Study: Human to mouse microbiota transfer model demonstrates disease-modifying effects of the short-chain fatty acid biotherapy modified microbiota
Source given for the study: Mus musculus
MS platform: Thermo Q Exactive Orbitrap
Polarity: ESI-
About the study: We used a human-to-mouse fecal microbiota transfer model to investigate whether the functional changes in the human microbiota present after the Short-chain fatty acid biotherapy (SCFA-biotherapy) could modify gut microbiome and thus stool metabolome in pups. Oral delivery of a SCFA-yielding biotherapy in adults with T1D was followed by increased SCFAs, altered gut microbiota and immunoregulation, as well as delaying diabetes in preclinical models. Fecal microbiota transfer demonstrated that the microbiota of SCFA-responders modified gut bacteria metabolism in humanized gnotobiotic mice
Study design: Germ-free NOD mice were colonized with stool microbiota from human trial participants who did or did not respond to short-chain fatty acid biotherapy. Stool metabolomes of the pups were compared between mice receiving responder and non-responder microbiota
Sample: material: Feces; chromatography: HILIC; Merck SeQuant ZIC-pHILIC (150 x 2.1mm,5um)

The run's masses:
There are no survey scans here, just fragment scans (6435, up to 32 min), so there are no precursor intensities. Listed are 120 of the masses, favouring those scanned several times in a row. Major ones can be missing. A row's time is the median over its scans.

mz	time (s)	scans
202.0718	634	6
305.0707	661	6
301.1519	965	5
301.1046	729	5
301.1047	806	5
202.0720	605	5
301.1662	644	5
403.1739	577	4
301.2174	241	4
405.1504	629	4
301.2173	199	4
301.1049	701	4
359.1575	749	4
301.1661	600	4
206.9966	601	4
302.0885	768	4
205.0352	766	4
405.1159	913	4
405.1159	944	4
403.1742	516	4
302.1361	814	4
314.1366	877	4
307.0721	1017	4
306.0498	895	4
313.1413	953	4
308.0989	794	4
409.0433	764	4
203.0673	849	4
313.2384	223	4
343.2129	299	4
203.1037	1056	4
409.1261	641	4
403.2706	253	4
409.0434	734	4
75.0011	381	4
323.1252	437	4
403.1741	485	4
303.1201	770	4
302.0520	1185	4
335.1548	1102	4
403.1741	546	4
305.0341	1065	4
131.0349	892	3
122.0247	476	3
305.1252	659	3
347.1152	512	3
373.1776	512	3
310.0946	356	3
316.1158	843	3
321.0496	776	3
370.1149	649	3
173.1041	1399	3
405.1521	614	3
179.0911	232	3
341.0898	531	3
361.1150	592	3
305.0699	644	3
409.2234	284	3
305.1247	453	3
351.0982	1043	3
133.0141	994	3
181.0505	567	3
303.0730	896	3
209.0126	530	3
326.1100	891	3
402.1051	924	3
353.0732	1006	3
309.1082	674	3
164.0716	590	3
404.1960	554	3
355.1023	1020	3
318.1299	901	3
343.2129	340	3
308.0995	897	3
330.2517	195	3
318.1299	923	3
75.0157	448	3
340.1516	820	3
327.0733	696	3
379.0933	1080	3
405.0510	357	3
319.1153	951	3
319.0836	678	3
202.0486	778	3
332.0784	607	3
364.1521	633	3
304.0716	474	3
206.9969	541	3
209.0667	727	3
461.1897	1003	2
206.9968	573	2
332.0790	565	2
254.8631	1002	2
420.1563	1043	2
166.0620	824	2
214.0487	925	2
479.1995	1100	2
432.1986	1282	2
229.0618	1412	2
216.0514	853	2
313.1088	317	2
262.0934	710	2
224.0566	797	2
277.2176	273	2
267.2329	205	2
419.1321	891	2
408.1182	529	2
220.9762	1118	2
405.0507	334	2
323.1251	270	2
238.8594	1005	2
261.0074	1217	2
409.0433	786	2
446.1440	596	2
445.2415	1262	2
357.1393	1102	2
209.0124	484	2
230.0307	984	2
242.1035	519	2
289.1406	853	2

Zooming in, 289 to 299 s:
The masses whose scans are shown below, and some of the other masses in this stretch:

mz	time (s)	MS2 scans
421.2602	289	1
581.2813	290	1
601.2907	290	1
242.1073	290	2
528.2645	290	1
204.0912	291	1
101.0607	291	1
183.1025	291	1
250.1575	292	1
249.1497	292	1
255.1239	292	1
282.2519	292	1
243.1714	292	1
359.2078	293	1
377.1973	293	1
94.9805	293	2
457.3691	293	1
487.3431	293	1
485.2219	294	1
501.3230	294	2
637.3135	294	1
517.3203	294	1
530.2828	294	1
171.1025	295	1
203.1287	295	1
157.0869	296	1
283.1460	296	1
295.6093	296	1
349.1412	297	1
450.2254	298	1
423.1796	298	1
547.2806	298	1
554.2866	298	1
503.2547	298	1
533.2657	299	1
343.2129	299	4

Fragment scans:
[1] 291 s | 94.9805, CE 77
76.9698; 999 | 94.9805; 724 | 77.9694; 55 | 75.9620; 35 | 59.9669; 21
Reads as inorganic or metal-containing ion. This scan alone may not settle the call.

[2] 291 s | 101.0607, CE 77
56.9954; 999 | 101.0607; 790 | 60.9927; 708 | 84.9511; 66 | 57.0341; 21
Ion formula probably C5H9O2-. Much of the strong signal is not assigned to this ion. The spectrum may be mixed.

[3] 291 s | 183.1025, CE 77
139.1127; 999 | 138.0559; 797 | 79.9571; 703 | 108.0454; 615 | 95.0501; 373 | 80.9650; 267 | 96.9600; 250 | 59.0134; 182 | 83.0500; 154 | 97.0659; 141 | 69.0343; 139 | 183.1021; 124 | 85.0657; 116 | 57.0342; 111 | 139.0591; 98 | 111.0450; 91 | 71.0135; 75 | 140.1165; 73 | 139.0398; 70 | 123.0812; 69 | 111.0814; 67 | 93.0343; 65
Ion formula probably C10H15O3-. Much of the strong signal is not assigned to this ion.

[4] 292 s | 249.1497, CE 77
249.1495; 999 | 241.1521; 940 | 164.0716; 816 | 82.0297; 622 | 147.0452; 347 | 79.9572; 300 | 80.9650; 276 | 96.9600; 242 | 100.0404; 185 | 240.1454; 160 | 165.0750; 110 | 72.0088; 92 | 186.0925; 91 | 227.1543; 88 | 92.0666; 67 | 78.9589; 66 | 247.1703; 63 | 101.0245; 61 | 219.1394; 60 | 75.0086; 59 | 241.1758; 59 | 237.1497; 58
Ion formula probably C15H21O3-. Much of the strong signal is not assigned to this ion.

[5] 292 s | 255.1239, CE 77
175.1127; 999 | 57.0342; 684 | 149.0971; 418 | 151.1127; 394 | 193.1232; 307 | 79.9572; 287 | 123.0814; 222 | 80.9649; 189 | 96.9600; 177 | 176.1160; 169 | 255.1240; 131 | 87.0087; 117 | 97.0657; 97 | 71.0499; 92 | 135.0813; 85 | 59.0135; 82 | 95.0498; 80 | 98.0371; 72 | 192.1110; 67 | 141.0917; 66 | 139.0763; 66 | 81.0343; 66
Ion C13H19O5-, likely [M-H]- of C13H20O5; structure open. The spectrum may be mixed.
Peak assignments:
- 57.0342 C3H5O-
- 59.0135 C2H3O2-
- 71.0499 C4H7O-
- 81.0343 C5H5O-
- 87.0087 C3H3O3-
- 95.0498 C6H7O-
- 97.0657 C6H9O-
- 123.0814 C8H11O-
- 135.0813 C9H11O-
- 139.0763 C8H11O2-
- 141.0917 C8H13O2-
- 149.0971 C10H13O-
- 151.1127 C10H15O-
- 175.1127 C12H15O- (CH4O4 lost)
- 193.1232 C12H17O2- (CH2O3 lost)
- 255.1240 precursor

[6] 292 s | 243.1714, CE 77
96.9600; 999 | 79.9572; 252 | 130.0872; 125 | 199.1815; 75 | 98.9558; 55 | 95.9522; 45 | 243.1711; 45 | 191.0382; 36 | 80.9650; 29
Ion formula probably C12H23N2O3-. This spectrum alone may not be enough to confirm it. Much of the strong signal is not assigned to this ion. The spectrum may be mixed.

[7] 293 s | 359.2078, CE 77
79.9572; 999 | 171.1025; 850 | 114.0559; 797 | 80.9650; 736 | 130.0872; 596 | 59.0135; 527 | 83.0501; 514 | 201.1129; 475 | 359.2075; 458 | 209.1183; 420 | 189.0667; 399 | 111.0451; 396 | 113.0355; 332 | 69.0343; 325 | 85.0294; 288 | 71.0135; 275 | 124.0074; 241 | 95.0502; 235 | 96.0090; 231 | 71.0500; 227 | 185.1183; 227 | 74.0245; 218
Small ions: 171.1025 C9H15O3-, 130.0872 C6H12NO2-, 114.0559 C5H8NO2-, 113.0355 C4H5N2O2-, 111.0451 C6H7O2-, 96.0090 C4H2NO2-, 95.0502 C6H7O-, 85.0294 C4H5O2-, 83.0501 C5H7O-, 74.0245 C2H4NO2-, 71.0500 C4H7O-, 71.0135 C3H3O2-, 69.0343 C4H5O-, 59.0135 C2H3O2-. Commonly read as 74.0245 (glycinate), though other structures fit.

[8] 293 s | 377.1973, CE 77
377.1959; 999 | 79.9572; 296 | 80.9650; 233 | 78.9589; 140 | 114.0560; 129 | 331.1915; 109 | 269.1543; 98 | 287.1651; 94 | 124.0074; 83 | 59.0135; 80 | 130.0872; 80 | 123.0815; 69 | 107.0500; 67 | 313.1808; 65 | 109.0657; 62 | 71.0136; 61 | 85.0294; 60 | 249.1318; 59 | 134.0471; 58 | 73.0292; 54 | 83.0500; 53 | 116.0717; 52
Ion formula probably C21H29O6-.

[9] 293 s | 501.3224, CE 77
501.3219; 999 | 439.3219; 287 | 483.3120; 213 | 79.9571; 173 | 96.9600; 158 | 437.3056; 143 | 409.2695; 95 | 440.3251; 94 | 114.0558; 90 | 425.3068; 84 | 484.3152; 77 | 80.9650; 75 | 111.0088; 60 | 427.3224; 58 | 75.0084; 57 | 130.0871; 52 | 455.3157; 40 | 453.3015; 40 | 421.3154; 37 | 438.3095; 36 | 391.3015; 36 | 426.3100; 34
The ion is C30H45O6-.

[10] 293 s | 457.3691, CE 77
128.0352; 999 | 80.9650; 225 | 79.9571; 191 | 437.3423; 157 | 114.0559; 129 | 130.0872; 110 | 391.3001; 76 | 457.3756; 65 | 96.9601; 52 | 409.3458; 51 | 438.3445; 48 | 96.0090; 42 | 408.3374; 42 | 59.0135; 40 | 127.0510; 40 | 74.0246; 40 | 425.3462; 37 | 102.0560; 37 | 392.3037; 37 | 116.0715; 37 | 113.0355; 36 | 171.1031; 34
Small ions: 130.0872 C6H12NO2-, 128.0352 C5H6NO3-, 114.0559 C5H8NO2-.

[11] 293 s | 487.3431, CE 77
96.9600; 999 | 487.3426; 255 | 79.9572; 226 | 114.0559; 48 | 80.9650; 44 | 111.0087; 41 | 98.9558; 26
Ion formula probably C30H47O5-. Much of the strong signal is not assigned to this ion.

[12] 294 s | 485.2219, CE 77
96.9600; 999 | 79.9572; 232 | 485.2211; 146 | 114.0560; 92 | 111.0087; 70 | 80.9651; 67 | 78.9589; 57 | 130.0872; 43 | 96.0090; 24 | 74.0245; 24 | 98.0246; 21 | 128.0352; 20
Small ions: 114.0560 C5H8NO2-, 111.0087 C5H3O3-. Formula candidates: C25H33N4O4S-, score 0.16. The spectrum may be mixed.

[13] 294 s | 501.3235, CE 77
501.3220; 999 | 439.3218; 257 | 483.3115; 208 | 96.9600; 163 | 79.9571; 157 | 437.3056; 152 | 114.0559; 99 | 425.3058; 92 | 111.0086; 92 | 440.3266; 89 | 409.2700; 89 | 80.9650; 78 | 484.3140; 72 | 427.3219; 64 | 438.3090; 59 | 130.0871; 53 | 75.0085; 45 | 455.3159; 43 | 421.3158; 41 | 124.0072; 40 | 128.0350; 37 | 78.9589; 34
The ion is C30H45O6-.

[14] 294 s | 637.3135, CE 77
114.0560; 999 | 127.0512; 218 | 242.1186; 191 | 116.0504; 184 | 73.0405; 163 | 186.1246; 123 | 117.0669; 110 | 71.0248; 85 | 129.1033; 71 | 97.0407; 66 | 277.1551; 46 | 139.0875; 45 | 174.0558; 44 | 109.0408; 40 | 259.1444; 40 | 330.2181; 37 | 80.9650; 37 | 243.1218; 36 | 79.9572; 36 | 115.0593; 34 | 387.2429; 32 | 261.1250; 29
Small ions: 129.1033 C6H13N2O-, 127.0512 C5H7N2O2-, 117.0669 C4H9N2O2-, 116.0504 C8H6N-, 114.0560 C5H8NO2-, 97.0407 C4H5N2O-, 73.0405 C2H5N2O-, 71.0248 C2H3N2O-. Formula candidates: C36H41N6O5-, score 0.12.

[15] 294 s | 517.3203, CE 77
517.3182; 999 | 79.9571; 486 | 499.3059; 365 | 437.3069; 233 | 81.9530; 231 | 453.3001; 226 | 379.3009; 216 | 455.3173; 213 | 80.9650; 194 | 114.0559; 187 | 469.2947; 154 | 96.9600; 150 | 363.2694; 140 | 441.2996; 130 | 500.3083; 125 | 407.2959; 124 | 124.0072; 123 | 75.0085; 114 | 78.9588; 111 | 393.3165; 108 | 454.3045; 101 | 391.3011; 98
Small ions: 114.0559 C5H8NO2-, 75.0085 C2H3O3-.

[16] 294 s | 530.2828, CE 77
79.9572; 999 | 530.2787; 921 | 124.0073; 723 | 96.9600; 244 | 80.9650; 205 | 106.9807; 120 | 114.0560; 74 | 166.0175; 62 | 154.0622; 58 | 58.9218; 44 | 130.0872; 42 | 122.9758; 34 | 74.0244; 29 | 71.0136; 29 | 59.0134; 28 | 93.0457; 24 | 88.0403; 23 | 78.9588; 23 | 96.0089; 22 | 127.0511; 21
Small ions: 154.0622 C6H8N3O2-, 114.0560 C5H8NO2-.

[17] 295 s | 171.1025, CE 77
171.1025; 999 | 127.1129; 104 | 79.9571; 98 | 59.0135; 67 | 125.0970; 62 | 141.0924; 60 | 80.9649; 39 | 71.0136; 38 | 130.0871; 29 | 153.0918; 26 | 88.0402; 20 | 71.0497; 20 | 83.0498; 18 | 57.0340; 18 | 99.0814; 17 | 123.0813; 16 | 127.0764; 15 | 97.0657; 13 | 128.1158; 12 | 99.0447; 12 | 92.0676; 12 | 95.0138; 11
The ion is C9H15O3-.
Peak assignments:
- 57.0340 C3H5O-
- 59.0135 C2H3O2-
- 71.0136 C3H3O2-
- 71.0497 C4H7O-
- 83.0498 C5H7O- (C4H8O2 lost)
- 97.0657 C6H9O- (C3H6O2 lost)
- 99.0447 C5H7O2- (C4H8O lost)
- 99.0814 C6H11O- (C3H4O2 lost)
- 123.0813 C8H11O- (CH4O2 lost)
- 125.0970 C8H13O- (CH2O2 lost)
- 127.0764 C7H11O2- (C2H4O lost)
- 127.1129 C8H15O- (CO2 lost)
- 141.0924 C8H13O2- (CH2O lost)
- 153.0918 C9H13O2- (H2O lost)
- 171.1025 precursor

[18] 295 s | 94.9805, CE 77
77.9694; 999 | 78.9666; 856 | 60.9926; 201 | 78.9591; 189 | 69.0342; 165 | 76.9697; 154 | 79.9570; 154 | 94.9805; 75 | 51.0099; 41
Reads as inorganic or metal-containing ion.

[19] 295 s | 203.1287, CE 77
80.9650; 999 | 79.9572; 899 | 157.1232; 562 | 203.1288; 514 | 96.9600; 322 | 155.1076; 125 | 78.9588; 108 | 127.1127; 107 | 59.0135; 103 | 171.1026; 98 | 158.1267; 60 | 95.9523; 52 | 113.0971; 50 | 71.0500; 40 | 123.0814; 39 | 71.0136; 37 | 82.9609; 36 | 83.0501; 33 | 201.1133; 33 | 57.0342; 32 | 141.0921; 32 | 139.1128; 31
Ion formula probably C10H19O4-. Much of the strong signal is not assigned to this ion. The spectrum may be mixed.

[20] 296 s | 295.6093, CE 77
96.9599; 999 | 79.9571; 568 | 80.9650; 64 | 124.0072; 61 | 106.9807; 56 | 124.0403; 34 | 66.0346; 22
Reads as inorganic or metal-containing ion. The spectrum may be mixed.

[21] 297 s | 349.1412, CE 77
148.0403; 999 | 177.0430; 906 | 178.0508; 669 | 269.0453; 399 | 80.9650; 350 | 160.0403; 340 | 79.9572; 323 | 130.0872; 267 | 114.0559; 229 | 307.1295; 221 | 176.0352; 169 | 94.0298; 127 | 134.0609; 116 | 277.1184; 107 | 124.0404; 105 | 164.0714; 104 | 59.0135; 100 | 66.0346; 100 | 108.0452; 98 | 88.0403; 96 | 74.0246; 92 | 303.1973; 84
Neutral losses: C2H2O to 307.1295. Small ions: 130.0872 C6H12NO2-, 124.0404 C6H6NO2-, 114.0559 C5H8NO2-, 108.0452 C6H6NO-, 94.0298 C5H4NO-, 88.0403 C3H6NO2-, 74.0246 C2H4NO2-, 66.0346 C4H4N-, 59.0135 C2H3O2-. Formula candidates: C17H21N2O6-, score 0.12.

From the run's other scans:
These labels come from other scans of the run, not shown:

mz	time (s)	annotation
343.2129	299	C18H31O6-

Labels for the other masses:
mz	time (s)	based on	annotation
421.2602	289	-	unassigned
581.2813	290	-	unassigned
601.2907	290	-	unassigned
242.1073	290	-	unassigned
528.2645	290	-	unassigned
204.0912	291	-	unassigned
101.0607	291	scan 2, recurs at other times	tentatively C5H9O2- (the spectrum may be mixed) (perhaps background, or a peak's tail)
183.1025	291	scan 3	tentatively C10H15O3- (the spectrum may be mixed)
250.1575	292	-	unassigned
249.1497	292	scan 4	tentatively C15H21O3- (the spectrum may be mixed)
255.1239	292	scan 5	probably C13H20O5 [M-H]- (the spectrum may be mixed)
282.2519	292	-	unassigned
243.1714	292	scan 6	tentatively C12H23N2O3- (the spectrum may be mixed)
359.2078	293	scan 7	unassigned
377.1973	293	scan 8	tentatively C21H29O6-
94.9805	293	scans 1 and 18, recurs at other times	probably an inorganic or metal-containing ion (perhaps background, or a peak's tail)
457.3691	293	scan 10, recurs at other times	unassigned (perhaps background, or a peak's tail)
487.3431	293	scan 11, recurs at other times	tentatively C30H47O5- (the spectrum may be mixed) (perhaps background, or a peak's tail)
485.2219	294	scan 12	unassigned
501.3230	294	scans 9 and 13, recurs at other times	probably C30H45O6- (perhaps background, or a peak's tail)
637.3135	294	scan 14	unassigned
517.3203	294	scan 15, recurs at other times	unassigned (perhaps background, or a peak's tail)
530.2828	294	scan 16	unassigned
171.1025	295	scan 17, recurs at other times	C9H15O3- (perhaps background, or a peak's tail)
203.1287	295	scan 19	tentatively C10H19O4- (the spectrum may be mixed)
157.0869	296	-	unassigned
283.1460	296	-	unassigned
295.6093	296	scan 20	probably an inorganic or metal-containing ion
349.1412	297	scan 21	unassigned
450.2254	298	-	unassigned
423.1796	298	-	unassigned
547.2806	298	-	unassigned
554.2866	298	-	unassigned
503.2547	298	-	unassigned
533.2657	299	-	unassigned